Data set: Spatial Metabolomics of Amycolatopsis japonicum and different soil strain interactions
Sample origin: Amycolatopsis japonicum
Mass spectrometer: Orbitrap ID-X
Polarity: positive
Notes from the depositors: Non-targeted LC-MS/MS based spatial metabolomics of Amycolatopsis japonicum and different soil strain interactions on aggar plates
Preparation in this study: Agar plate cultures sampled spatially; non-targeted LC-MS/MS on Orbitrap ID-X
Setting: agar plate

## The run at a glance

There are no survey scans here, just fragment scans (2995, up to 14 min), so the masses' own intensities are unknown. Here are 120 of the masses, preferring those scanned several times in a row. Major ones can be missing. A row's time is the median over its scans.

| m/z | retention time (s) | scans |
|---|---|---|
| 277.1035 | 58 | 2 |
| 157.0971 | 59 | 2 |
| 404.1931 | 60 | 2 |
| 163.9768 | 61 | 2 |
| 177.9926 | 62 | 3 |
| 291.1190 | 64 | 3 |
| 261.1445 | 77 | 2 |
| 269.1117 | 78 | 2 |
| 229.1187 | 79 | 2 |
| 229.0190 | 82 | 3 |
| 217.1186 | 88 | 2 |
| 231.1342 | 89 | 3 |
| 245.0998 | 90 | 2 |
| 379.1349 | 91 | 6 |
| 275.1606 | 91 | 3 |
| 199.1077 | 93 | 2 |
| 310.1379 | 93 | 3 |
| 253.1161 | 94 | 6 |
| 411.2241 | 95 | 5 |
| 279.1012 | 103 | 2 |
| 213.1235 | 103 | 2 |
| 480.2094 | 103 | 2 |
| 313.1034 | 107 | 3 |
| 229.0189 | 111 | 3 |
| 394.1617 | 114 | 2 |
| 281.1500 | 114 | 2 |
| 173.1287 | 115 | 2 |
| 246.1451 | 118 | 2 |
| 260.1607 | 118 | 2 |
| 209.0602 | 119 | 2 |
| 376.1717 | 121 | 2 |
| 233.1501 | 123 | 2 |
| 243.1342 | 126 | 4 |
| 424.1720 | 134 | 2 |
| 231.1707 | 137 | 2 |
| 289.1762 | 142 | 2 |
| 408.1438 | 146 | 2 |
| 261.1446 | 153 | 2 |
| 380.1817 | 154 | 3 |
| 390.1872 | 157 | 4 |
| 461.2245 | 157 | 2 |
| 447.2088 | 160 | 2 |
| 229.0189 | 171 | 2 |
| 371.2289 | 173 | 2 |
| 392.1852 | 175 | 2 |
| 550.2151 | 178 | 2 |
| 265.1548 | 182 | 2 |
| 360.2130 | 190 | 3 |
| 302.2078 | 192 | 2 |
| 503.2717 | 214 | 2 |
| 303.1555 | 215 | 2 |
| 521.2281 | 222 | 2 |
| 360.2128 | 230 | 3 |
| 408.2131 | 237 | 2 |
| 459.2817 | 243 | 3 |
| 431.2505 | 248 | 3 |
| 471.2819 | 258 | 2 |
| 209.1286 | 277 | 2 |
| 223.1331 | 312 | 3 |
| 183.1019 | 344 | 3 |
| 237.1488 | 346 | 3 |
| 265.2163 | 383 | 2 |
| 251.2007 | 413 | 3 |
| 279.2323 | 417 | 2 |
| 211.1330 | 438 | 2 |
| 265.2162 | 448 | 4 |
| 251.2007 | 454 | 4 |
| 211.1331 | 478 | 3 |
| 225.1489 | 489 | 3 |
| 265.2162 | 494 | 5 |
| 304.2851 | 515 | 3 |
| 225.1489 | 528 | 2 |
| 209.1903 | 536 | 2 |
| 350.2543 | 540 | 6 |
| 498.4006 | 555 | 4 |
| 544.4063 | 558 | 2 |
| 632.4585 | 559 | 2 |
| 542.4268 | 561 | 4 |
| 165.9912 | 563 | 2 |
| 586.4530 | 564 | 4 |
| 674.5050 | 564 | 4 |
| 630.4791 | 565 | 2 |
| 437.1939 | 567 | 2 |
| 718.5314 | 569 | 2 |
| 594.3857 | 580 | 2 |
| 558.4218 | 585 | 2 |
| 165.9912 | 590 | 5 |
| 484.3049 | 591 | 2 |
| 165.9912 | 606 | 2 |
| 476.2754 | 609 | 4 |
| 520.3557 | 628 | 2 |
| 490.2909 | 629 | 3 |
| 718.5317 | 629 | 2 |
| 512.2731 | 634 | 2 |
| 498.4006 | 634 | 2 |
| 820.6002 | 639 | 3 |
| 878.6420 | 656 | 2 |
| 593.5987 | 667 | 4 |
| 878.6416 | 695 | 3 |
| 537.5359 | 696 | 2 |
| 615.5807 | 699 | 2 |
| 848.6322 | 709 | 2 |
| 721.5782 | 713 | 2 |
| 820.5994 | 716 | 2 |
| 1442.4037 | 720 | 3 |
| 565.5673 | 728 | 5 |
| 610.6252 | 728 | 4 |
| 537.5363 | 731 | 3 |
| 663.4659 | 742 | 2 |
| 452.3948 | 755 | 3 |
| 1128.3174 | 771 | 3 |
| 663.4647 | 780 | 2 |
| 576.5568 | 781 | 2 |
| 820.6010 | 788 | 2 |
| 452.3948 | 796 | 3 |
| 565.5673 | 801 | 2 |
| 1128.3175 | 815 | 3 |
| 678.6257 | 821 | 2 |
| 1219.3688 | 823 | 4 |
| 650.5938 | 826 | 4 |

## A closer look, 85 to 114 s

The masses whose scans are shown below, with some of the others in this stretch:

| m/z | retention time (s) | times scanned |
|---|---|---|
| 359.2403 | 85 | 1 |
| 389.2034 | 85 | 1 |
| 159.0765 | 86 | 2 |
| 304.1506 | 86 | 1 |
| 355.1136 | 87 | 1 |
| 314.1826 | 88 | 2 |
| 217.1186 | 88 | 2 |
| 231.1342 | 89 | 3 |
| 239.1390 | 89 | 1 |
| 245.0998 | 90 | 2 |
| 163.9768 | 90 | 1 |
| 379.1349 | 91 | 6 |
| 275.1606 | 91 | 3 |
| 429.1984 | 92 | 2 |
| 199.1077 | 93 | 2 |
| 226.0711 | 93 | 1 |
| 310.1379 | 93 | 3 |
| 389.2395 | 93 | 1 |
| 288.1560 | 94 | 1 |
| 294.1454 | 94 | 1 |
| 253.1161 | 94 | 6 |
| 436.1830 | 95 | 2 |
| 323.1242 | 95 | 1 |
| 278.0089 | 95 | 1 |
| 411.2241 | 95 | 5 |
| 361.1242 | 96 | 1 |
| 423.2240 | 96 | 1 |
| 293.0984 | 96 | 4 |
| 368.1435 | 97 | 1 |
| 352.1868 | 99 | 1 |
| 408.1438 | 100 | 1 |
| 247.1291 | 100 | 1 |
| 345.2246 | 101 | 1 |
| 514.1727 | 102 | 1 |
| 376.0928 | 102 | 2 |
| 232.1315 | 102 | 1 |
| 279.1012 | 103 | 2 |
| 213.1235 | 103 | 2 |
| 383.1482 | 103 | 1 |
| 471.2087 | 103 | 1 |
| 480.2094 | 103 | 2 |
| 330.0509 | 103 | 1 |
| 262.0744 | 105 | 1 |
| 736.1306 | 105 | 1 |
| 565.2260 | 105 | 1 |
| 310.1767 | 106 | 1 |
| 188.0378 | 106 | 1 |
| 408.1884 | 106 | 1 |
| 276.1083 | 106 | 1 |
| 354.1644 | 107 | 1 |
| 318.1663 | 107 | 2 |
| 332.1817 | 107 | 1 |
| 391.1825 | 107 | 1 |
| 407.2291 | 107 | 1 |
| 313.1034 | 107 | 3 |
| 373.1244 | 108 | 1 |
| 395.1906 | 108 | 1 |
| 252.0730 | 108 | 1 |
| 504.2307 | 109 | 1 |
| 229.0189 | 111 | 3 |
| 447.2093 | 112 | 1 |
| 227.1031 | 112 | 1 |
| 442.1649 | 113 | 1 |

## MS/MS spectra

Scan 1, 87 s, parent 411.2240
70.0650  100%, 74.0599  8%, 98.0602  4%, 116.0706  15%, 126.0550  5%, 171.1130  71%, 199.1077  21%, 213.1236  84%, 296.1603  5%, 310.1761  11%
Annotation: Ion C19H31N4O6+, likely [M+H]+ of C19H30N4O6; structure open.
Assigned peaks:
  70.0650: C4H8N+
  74.0599: C3H8NO+
  98.0602: C5H8NO+
  116.0706: C5H10NO2+
  126.0550: C6H8NO2+
  171.1130: C8H15N2O2+
  199.1077: C9H15N2O3+
  213.1236: C10H17N2O3+
  296.1603: C14H22N3O4+
  310.1761: C15H24N3O4+
Chance of each structure for C19H30N4O6 [M+H]+:
  CC(O)C(N)C(=O)N1CCCC1C(=O)N1CCCC1C(=O)N1CCCC1C(=O)O (in silico) (0.22)
  something else (0.78)

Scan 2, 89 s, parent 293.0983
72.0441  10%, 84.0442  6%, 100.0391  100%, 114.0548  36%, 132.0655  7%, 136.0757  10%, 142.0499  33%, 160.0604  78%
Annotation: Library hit: EDDS; C10H16N2O8; [M+H]+; O=C(O)CC(NCCNC(CC(=O)O)C(=O)O)C(=O)O.
Assigned peaks:
  72.0441: C3H6NO+
  100.0391: C4H6NO2+
  114.0548: C5H8NO2+
  132.0655: C5H10NO3+
  142.0499: C6H8NO3+
  160.0604: C6H10NO4+

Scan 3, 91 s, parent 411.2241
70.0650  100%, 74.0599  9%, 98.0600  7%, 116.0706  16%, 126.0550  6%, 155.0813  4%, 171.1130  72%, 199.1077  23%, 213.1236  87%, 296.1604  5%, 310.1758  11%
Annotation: Ion C19H31N4O6+, likely [M+H]+ of C19H30N4O6; structure open. Likely class: Polypeptides.
Assigned peaks:
  70.0650: C4H8N+
  74.0599: C3H8NO+
  98.0600: C5H8NO+
  116.0706: C5H10NO2+
  126.0550: C6H8NO2+
  155.0813: C7H11N2O2+
  171.1130: C8H15N2O2+
  199.1077: C9H15N2O3+
  213.1236: C10H17N2O3+
  296.1604: C14H22N3O4+
  310.1758: C15H24N3O4+
Chance of each structure for C19H30N4O6 [M+H]+:
  CC(O)C(N)C(=O)N1CCCC1C(=O)N1CCCC1C(=O)N1CCCC1C(=O)O (in silico) (0.22)
  something else (0.78)

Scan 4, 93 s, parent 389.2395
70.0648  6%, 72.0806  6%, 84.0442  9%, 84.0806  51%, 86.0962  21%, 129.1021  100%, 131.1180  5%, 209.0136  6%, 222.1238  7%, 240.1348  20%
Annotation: Ion C17H33N4O6+, likely [M+H]+ of C17H32N4O6; structure open.
Assigned peaks:
  70.0648: C4H8N+
  72.0806: C4H10N+
  84.0442: C4H6NO+
  84.0806: C5H10N+
  86.0962: C5H12N+
  129.1021: C6H13N2O+
  131.1180: C6H15N2O+
  240.1348: C11H18N3O3+
Chance of each structure for C17H32N4O6 [M+H]+:
  Glu-Lys-Leu, CC(C)CC(NC(=O)C(CCCCN)NC(=O)C(N)CCC(=O)O)C(=O)O (0.15)
  Glu-Lys-Ile, CCC(C)C(NC(=O)C(CCCCN)NC(=O)C(N)CCC(=O)O)C(=O)O (0.05)
  something else (0.80)

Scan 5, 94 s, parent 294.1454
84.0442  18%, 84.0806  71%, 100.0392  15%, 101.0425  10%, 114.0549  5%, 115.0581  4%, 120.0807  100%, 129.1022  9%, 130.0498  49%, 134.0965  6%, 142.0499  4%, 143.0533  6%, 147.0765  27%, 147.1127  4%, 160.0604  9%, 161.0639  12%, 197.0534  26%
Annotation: Likely Phe-Gln, NC(=O)CCC(NC(=O)C(N)Cc1ccccc1)C(=O)O or a close isomer (C14H19N3O4, [M+H]+). Likely class: Carboxylic acids and derivatives.
Assigned peaks:
  84.0442: C4H6NO+
  84.0806: C5H10N+
  100.0392: C4H6NO2+
  114.0549: C5H8NO2+
  120.0807: C8H10N+
  129.1022: C6H13N2O+
  130.0498: C5H8NO3+
  134.0965: C9H12N+
  142.0499: C6H8NO3+
  147.0765: C5H11N2O3+
  147.1127: C6H15N2O2+
  160.0604: C6H10NO4+

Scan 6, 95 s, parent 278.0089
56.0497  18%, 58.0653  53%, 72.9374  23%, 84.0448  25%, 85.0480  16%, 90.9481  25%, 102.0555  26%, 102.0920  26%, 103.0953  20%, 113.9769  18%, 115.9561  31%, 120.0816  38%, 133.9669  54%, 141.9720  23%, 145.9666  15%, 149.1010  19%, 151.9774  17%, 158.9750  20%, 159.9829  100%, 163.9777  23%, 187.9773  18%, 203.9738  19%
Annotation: Likely inorganic or metal-containing ion.

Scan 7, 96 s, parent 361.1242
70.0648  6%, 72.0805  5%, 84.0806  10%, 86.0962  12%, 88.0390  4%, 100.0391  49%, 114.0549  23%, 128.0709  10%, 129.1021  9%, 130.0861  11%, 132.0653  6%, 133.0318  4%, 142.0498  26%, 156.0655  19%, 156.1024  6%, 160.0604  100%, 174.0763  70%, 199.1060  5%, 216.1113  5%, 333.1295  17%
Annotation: Ion formula C14H21N2O9+; adduct and structure open. This ion alone may not settle the call.
Assigned peaks:
  70.0648: C4H8N+
  72.0805: C4H10N+
  84.0806: C5H10N+
  86.0962: C5H12N+
  88.0390: C3H6NO2+
  100.0391: C4H6NO2+
  114.0549: C5H8NO2+
  128.0709: C6H10NO2+
  129.1021: C6H13N2O+
  130.0861: C6H12NO2+
  132.0653: C5H10NO3+
  142.0498: C6H8NO3+
  156.0655: C7H10NO3+
  156.1024: C8H14NO2+
  160.0604: C6H10NO4+
  174.0763: C7H12NO4+
  333.1295: C13H21N2O8+ (loss of CO)

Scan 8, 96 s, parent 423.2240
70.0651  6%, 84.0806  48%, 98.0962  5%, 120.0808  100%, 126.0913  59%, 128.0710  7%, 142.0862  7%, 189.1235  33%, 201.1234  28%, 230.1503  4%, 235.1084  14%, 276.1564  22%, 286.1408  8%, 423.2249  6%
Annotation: Ion C20H31N4O6+, likely [M+H]+ of C20H30N4O6; structure open.
Assigned peaks:
  70.0651: C4H8N+
  84.0806: C5H10N+
  98.0962: C6H12N+
  120.0808: C8H10N+
  126.0913: C7H12NO+
  128.0710: C6H10NO2+
  142.0862: C7H12NO2+
  189.1235: C8H17N2O3+
  201.1234: C9H17N2O3+
  230.1503: C10H20N3O3+
  235.1084: C12H15N2O3+
  423.2249: C20H31N4O6+ (precursor)
Chance of each structure for C20H30N4O6 [M+H]+:
  CC(=O)NCCCCC(NC(=O)C(CO)NC(=O)C(N)Cc1ccccc1)C(=O)O (in silico) (0.20)
  something else (0.80)

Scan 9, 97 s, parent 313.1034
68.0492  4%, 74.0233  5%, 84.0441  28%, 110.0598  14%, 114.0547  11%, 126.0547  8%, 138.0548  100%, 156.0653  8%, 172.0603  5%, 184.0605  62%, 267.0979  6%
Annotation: Ion formula C13H17N2O7+; adduct and structure open. Likely class: Carboxylic acids and derivatives.
Assigned peaks:
  68.0492: C4H6N+
  74.0233: C2H4NO2+
  84.0441: C4H6NO+
  110.0598: C6H8NO+
  114.0547: C5H8NO2+
  126.0547: C6H8NO2+
  138.0548: C7H8NO2+
  156.0653: C7H10NO3+
  172.0603: C7H10NO4+
  184.0605: C8H10NO4+
  267.0979: C12H15N2O5+ (loss of CH2O2)

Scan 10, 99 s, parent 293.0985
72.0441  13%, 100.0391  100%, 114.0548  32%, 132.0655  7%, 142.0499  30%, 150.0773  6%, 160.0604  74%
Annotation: [M+H]+ of EDDS (C10H16N2O8); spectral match. O=C(O)CC(NCCNC(CC(=O)O)C(=O)O)C(=O)O.
Assigned peaks:
  72.0441: C3H6NO+
  100.0391: C4H6NO2+
  114.0548: C5H8NO2+
  132.0655: C5H10NO3+
  142.0499: C6H8NO3+
  160.0604: C6H10NO4+

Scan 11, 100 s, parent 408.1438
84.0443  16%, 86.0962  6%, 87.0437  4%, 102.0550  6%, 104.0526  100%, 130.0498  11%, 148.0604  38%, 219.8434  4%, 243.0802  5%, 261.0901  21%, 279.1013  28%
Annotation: Ion C15H26N3O8S+, likely [M+H]+ of C15H25N3O8S; structure open.
Assigned peaks:
  84.0443: C4H6NO+
  86.0962: C5H12N+
  87.0437: C4H7O2+
  102.0550: C4H8NO2+
  104.0526: C4H10NS+
  130.0498: C5H8NO3+
  148.0604: C5H10NO4+
  243.0802: C10H15N2O3S+
  261.0901: C10H17N2O4S+
  279.1013: C10H19N2O5S+
Chance of each structure for C15H25N3O8S [M+H]+:
  CSCCC(NC(=O)CCC(N)C(=O)O)C(=O)NC(CCC(=O)O)C(=O)O (in silico) (0.10)
  Met-Glu-Glu, CSCCC(N)C(=O)NC(CCC(=O)O)C(=O)NC(CCC(=O)O)C(=O)O (0.04)
  something else (0.86)

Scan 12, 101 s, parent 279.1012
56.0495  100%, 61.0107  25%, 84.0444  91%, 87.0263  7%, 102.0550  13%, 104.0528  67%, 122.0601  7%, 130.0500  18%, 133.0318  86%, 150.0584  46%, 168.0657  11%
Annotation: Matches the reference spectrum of gamma-Glutamylmethionine. Formula C10H18N2O5S, ion [M+H]+, structure CSCCC(N=C(O)CCC(N)C(=O)O)C(=O)O.
Assigned peaks:
  56.0495: C3H6N+
  61.0107: C2H5S+
  84.0444: C4H6NO+
  87.0263: C4H7S+
  102.0550: C4H8NO2+
  104.0528: C4H10NS+
  122.0601: C7H8NO+
  130.0500: C5H8NO3+
  133.0318: C5H9O2S+
  150.0584: C5H12NO2S+
  168.0657: C8H10NO3+

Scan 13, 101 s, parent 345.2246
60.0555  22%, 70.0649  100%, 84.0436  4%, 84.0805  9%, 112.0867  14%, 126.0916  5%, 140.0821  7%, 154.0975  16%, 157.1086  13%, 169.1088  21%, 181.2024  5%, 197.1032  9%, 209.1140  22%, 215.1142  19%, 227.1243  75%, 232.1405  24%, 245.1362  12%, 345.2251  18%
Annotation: Ion C14H29N6O4+, likely [M+H]+ of C14H28N6O4; structure open.
Assigned peaks:
  70.0649: C4H8N+
  84.0436: C4H6NO+
  84.0805: C5H10N+
  112.0867: C5H10N3+
  126.0916: C7H12NO+
  140.0821: C6H10N3O+
  154.0975: C7H12N3O+
  157.1086: C6H13N4O+
  169.1088: C7H13N4O+
  197.1032: C8H13N4O2+
  215.1142: C8H15N4O3+
  227.1243: C8H15N6O2+
  232.1405: C8H18N5O3+
  245.1362: C8H17N6O3+
  345.2251: C14H29N6O4+ (precursor)

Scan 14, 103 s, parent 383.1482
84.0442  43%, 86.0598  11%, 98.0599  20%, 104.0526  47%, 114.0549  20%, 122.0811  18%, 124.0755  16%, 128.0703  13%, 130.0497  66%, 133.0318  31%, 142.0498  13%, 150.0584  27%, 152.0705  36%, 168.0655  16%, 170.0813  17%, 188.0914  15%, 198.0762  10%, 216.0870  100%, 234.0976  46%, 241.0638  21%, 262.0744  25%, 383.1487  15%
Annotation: Ion C14H27N2O8S+, likely [M+H]+ of C14H26N2O8S; structure open.
Assigned peaks:
  84.0442: C4H6NO+
  86.0598: C4H8NO+
  98.0599: C5H8NO+
  104.0526: C4H10NS+
  114.0549: C5H8NO2+
  122.0811: C4H12NO3+
  124.0755: C7H10NO+
  128.0703: C6H10NO2+
  130.0497: C5H8NO3+
  133.0318: C5H9O2S+
  142.0498: C6H8NO3+
  150.0584: C5H12NO2S+
  152.0705: C8H10NO2+
  168.0655: C8H10NO3+
  170.0813: C8H12NO3+
  188.0914: C8H14NO4+
  198.0762: C9H12NO4+
  216.0870: C9H14NO5+
  234.0976: C9H16NO6+
  262.0744: C10H16NO5S+
  383.1487: C14H27N2O8S+ (precursor)
Chance of each structure for C14H26N2O8S [M+H]+:
  CSCCC(NC(=O)CCC(NCC(O)C(O)CO)C(=O)O)C(=O)O (in silico) (0.19)
  something else (0.81)

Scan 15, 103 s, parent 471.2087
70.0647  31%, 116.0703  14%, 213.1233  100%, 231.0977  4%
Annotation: Ion formula C20H31N4O9+; adduct and structure open. Likely class: Polypeptides.
Assigned peaks:
  70.0647: C4H8N+
  116.0703: C5H10NO2+
  213.1233: C10H17N2O3+
  231.0977: C9H15N2O5+

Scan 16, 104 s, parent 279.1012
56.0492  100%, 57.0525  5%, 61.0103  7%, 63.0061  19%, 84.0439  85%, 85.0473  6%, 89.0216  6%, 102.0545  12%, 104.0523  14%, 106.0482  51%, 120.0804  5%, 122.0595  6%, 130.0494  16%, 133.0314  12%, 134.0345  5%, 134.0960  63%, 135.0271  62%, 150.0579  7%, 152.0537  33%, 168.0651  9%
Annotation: Likely gamma-Glutamylmethionine, CSCCC(NC(=O)CCC(N)C(=O)O)C(=O)O or a close isomer (C10H18N2O5S, [M+H]+).
Assigned peaks:
  56.0492: C3H6N+
  61.0103: C2H5S+
  84.0439: C4H6NO+
  102.0545: C4H8NO2+
  104.0523: C4H10NS+
  120.0804: C8H10N+
  122.0595: C7H8NO+
  130.0494: C5H8NO3+
  133.0314: C5H9O2S+
  134.0960: C9H12N+
  135.0271: C8H7S+
  150.0579: C5H12NO2S+
  152.0537: C8H10NS+
  168.0651: C8H10NO3+
Chance of each structure for C10H18N2O5S [M+H]+:
  gamma-Glutamylmethionine, CSCCC(NC(=O)CCC(N)C(=O)O)C(=O)O (0.13)
  something else (0.87)

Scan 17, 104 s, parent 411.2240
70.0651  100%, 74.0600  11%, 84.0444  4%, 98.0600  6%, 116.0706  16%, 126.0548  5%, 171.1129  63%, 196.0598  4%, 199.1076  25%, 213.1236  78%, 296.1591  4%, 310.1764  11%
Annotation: Ion C19H31N4O6+, likely [M+H]+ of C19H30N4O6; structure open.
Assigned peaks:
  70.0651: C4H8N+
  74.0600: C3H8NO+
  84.0444: C4H6NO+
  98.0600: C5H8NO+
  116.0706: C5H10NO2+
  126.0548: C6H8NO2+
  171.1129: C8H15N2O2+
  196.0598: C9H10NO4+
  199.1076: C9H15N2O3+
  213.1236: C10H17N2O3+
  296.1591: C14H22N3O4+
  310.1764: C15H24N3O4+
Chance of each structure for C19H30N4O6 [M+H]+:
  CC(O)C(N)C(=O)N1CCCC1C(=O)N1CCCC1C(=O)N1CCCC1C(=O)O (in silico) (0.22)
  something else (0.78)

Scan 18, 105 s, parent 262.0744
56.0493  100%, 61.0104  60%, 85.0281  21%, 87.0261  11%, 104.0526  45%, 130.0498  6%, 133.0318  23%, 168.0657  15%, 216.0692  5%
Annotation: Ion formula C10H16NO5S+; adduct and structure open. Likely class: Carboxylic acids and derivatives.
Assigned peaks:
  56.0493: C3H6N+
  61.0104: C2H5S+
  85.0281: C4H5O2+
  87.0261: C4H7S+
  104.0526: C4H10NS+
  130.0498: C5H8NO3+
  133.0318: C5H9O2S+
  168.0657: C8H10NO3+ (loss of C2H6O2S)
  216.0692: C9H14NO3S+ (loss of CH2O2)

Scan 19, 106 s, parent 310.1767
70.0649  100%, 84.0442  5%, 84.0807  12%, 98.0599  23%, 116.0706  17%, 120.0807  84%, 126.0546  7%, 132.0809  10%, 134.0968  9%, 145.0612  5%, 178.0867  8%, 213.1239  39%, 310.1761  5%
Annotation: Ion formula C15H24N3O4+; adduct and structure open. Likely class: Polypeptides.
Assigned peaks:
  70.0649: C4H8N+
  84.0442: C4H6NO+
  84.0807: C5H10N+
  98.0599: C5H8NO+
  116.0706: C5H10NO2+
  120.0807: C8H10N+
  126.0546: C6H8NO2+
  132.0809: C9H10N+
  134.0968: C9H12N+
  145.0612: C5H9N2O3+
  178.0867: C10H12NO2+
  213.1239: C10H17N2O3+ (loss of C5H7NO)
  310.1761: C15H24N3O4+ (precursor)

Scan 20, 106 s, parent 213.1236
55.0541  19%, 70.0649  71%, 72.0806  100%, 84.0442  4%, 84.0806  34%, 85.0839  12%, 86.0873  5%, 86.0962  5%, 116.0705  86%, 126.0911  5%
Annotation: Ion formula C10H17N2O3+; adduct and structure open.
Assigned peaks:
  55.0541: C4H7+
  70.0649: C4H8N+
  72.0806: C4H10N+
  84.0442: C4H6NO+
  84.0806: C5H10N+
  86.0962: C5H12N+
  116.0705: C5H10NO2+ (loss of C5H7NO)
  126.0911: C7H12NO+ (loss of C3H5NO2)

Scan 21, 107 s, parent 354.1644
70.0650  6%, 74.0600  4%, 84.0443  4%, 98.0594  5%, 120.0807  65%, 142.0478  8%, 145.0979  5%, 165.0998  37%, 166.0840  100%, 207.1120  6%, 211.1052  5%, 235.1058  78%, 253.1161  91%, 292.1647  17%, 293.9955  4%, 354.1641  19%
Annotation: Ion C16H24N3O6+, likely [M+H]+ of C16H23N3O6; structure open.
Assigned peaks:
  70.0650: C4H8N+
  74.0600: C3H8NO+
  84.0443: C4H6NO+
  98.0594: C5H8NO+
  120.0807: C8H10N+
  145.0979: C6H13N2O2+
  207.1120: C11H15N2O2+
  292.1647: C15H22N3O3+ (loss of CH2O3)
  354.1641: C16H24N3O6+ (precursor)
Chance of each structure for C16H23N3O6 [M+H]+:
  Thr-Ser-Phe, CC(O)C(N)C(=O)NC(CO)C(=O)NC(Cc1ccccc1)C(=O)O (0.17)
  something else (0.83)

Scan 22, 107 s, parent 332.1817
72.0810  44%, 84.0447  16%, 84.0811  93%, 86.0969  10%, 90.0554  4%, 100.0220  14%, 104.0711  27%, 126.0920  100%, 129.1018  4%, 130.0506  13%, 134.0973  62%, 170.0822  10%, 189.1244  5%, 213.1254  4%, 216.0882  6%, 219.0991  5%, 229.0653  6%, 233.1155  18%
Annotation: Low-mass fragments fit 104.0711 C4H10NO2+, 86.0969 C5H12N+, 84.0811 C5H10N+, 84.0447 C4H6NO+, 72.0810 C4H10N+. Possible markers: 84.0811 (lysine or pipecolate immonium), 84.0447 (glutamate or glutamine fragment).

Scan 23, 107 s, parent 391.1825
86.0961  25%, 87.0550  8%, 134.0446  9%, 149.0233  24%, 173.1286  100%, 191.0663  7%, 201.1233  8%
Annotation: Ion C15H27N4O8+, likely [M+H]+ of C15H26N4O8; structure open.
Assigned peaks:
  86.0961: C5H12N+
  87.0550: C3H7N2O+
  134.0446: C4H8NO4+
  149.0233: C8H5O3+
  173.1286: C8H17N2O2+
  191.0663: C6H11N2O5+
  201.1233: C9H17N2O3+

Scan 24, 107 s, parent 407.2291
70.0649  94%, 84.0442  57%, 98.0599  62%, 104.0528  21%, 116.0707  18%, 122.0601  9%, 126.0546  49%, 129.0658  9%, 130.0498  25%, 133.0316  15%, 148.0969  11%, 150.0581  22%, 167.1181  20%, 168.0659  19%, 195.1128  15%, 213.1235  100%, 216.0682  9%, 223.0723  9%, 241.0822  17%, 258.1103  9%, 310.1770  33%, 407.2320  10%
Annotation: Ion C20H31N4O5+, likely [M+H]+ of C20H30N4O5; structure open.
Assigned peaks:
  70.0649: C4H8N+
  84.0442: C4H6NO+
  98.0599: C5H8NO+
  116.0707: C5H10NO2+
  122.0601: C7H8NO+
  126.0546: C6H8NO2+
  129.0658: C5H9N2O2+
  130.0498: C5H8NO3+
  148.0969: C6H14NO3+
  167.1181: C9H15N2O+
  168.0659: C8H10NO3+
  195.1128: C10H15N2O2+
  213.1235: C10H17N2O3+
  241.0822: C10H13N2O5+
  407.2320: C20H31N4O5+ (precursor)
Chance of each structure for C20H30N4O5 [M+H]+:
  O=C(O)C1CCCN1C(=O)C1CCCN1C(=O)C1CCCN1C(=O)C1CCCN1 (in silico) (0.22)
  O=C(OC(=O)C1CCCN1C(=O)C1CCCN1)C1CCCN1C(=O)C1CCCN1 (0.03)
  something else (0.75)

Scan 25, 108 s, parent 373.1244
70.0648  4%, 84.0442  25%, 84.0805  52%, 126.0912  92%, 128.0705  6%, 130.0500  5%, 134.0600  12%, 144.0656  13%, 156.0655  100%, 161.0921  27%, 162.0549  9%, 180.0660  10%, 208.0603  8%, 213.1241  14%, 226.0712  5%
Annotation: Tentative composition C15H21N2O9+.
Assigned peaks:
  70.0648: C4H8N+
  84.0442: C4H6NO+
  84.0805: C5H10N+
  126.0912: C7H12NO+
  128.0705: C6H10NO2+
  130.0500: C5H8NO3+
  134.0600: C8H8NO+
  144.0656: C6H10NO3+
  156.0655: C7H10NO3+
  161.0921: C6H13N2O3+
  162.0549: C9H8NO2+
  180.0660: C9H10NO3+
  208.0603: C10H10NO4+
  213.1241: C10H17N2O3+
  226.0712: C10H12NO5+

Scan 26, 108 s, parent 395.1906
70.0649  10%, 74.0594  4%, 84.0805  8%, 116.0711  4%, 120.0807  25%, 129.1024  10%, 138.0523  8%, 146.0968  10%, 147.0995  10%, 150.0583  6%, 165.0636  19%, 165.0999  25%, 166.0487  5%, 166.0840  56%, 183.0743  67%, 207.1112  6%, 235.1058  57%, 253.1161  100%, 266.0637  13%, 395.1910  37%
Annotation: Ion C16H28N4NaO6+, likely [M+Na]+ of C16H28N4O6; structure open.
Assigned peaks:
  70.0649: C4H8N+
  74.0594: C3H8NO+
  84.0805: C5H10N+
  116.0711: C5H10NO2+
  120.0807: C8H10N+
  129.1024: C6H13N2O+
  138.0523: C5H9NNaO2+
  146.0968: C10H12N+
  165.0636: C6H10N2NaO2+
  165.0999: C7H14N2NaO+
  166.0840: C7H13NNaO2+
  183.0743: C6H12N2NaO3+
  207.1112: C9H16N2NaO2+
  235.1058: C10H16N2NaO3+
  253.1161: C10H18N2NaO4+
  266.0637: C10H13NNaO6+
  395.1910: C16H28N4NaO6+ (precursor)
Chance of each structure for C16H28N4O6 [M+Na]+:
  (Ac)2-Lys-Ala-Ala, CC(=O)NCCCCC(NC(C)=O)C(=O)NC(C)C(=O)NC(C)C(=O)O (0.17)
  CC(=O)NCCCCC(NC(C)=O)C(=O)NC(CCCC(N)=O)C(=O)O (in silico) (0.03)
  something else (0.80)

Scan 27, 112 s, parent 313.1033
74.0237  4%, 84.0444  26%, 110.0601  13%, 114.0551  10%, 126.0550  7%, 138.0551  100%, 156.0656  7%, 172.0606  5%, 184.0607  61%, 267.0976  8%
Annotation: Ion formula C13H17N2O7+; adduct and structure open.
Assigned peaks:
  74.0237: C2H4NO2+
  84.0444: C4H6NO+
  110.0601: C6H8NO+
  114.0551: C5H8NO2+
  126.0550: C6H8NO2+
  138.0551: C7H8NO2+
  156.0656: C7H10NO3+
  172.0606: C7H10NO4+
  184.0607: C8H10NO4+
  267.0976: C12H15N2O5+ (loss of CH2O2)

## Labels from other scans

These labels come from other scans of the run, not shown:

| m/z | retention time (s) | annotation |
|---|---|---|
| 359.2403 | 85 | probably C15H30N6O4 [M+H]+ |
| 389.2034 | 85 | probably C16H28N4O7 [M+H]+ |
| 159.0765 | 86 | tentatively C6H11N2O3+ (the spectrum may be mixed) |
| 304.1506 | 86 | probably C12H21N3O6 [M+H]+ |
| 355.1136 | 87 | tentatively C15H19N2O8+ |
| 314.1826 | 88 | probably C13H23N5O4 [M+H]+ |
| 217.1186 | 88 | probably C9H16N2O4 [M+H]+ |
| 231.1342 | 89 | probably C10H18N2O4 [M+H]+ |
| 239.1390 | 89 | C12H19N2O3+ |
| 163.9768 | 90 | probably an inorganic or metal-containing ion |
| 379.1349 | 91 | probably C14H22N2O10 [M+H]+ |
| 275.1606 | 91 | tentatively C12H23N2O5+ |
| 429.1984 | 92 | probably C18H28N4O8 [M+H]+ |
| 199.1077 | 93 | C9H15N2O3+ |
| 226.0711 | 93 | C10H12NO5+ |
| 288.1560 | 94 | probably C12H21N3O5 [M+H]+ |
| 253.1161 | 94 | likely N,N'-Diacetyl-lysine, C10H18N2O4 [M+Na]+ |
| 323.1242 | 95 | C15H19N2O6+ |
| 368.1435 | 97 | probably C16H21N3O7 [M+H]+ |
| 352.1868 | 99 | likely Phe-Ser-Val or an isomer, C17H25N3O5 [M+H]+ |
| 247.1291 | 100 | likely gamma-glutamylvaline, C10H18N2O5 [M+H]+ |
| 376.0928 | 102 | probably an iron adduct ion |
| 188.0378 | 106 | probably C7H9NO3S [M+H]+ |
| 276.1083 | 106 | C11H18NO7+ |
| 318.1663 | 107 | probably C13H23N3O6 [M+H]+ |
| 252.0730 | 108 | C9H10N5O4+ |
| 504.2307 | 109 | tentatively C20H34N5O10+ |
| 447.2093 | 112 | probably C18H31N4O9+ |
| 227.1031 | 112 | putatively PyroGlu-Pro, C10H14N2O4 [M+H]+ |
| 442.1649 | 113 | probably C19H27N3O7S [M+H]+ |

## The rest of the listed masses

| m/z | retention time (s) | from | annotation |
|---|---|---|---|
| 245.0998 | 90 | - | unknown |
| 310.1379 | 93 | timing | probably [M+Na]+ of the molecule that gives 288.1560 (C12H21N3O5) |
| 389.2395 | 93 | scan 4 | probably C17H32N4O6 [M+H]+ |
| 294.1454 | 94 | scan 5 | likely Phe-Gln or an isomer, C14H19N3O4 [M+H]+ |
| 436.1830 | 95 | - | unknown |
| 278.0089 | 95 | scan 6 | probably an inorganic or metal-containing ion |
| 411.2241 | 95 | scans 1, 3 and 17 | probably C19H30N4O6 [M+H]+ |
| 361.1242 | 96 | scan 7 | probably C14H21N2O9+ |
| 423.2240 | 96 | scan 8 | probably C20H30N4O6 [M+H]+ |
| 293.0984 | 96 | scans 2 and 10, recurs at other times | putatively EDDS, C10H16N2O8 [M+H]+ (perhaps background, or a peak's tail) |
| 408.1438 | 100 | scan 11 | probably C15H25N3O8S [M+H]+ |
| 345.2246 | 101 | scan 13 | probably C14H28N6O4 [M+H]+ |
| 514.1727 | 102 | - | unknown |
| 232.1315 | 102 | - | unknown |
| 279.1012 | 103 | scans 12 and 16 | putatively gamma-Glutamylmethionine, C10H18N2O5S [M+H]+ |
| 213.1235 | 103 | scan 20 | C10H17N2O3+ |
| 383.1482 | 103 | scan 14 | probably C14H26N2O8S [M+H]+ |
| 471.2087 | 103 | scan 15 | C20H31N4O9+ |
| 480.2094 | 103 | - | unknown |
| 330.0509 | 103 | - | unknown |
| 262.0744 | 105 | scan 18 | C10H16NO5S+ |
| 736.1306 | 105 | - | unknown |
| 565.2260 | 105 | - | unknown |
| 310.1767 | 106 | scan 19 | C15H24N3O4+ |
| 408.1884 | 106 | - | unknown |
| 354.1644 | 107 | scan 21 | probably C16H23N3O6 [M+H]+ |
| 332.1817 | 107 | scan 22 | unknown |
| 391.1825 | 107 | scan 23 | probably C15H26N4O8 [M+H]+ |
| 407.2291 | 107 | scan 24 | probably C20H30N4O5 [M+H]+ |
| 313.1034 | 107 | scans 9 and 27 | C13H17N2O7+ |
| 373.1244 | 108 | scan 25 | tentatively C15H21N2O9+ |
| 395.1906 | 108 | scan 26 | probably C16H28N4O6 [M+Na]+ |
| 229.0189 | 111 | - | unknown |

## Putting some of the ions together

- At 94 s, 2 masses probably come from one molecule, C12H21N3O5: 288.1560 [M+H]+ and 310.1379 [M+Na]+.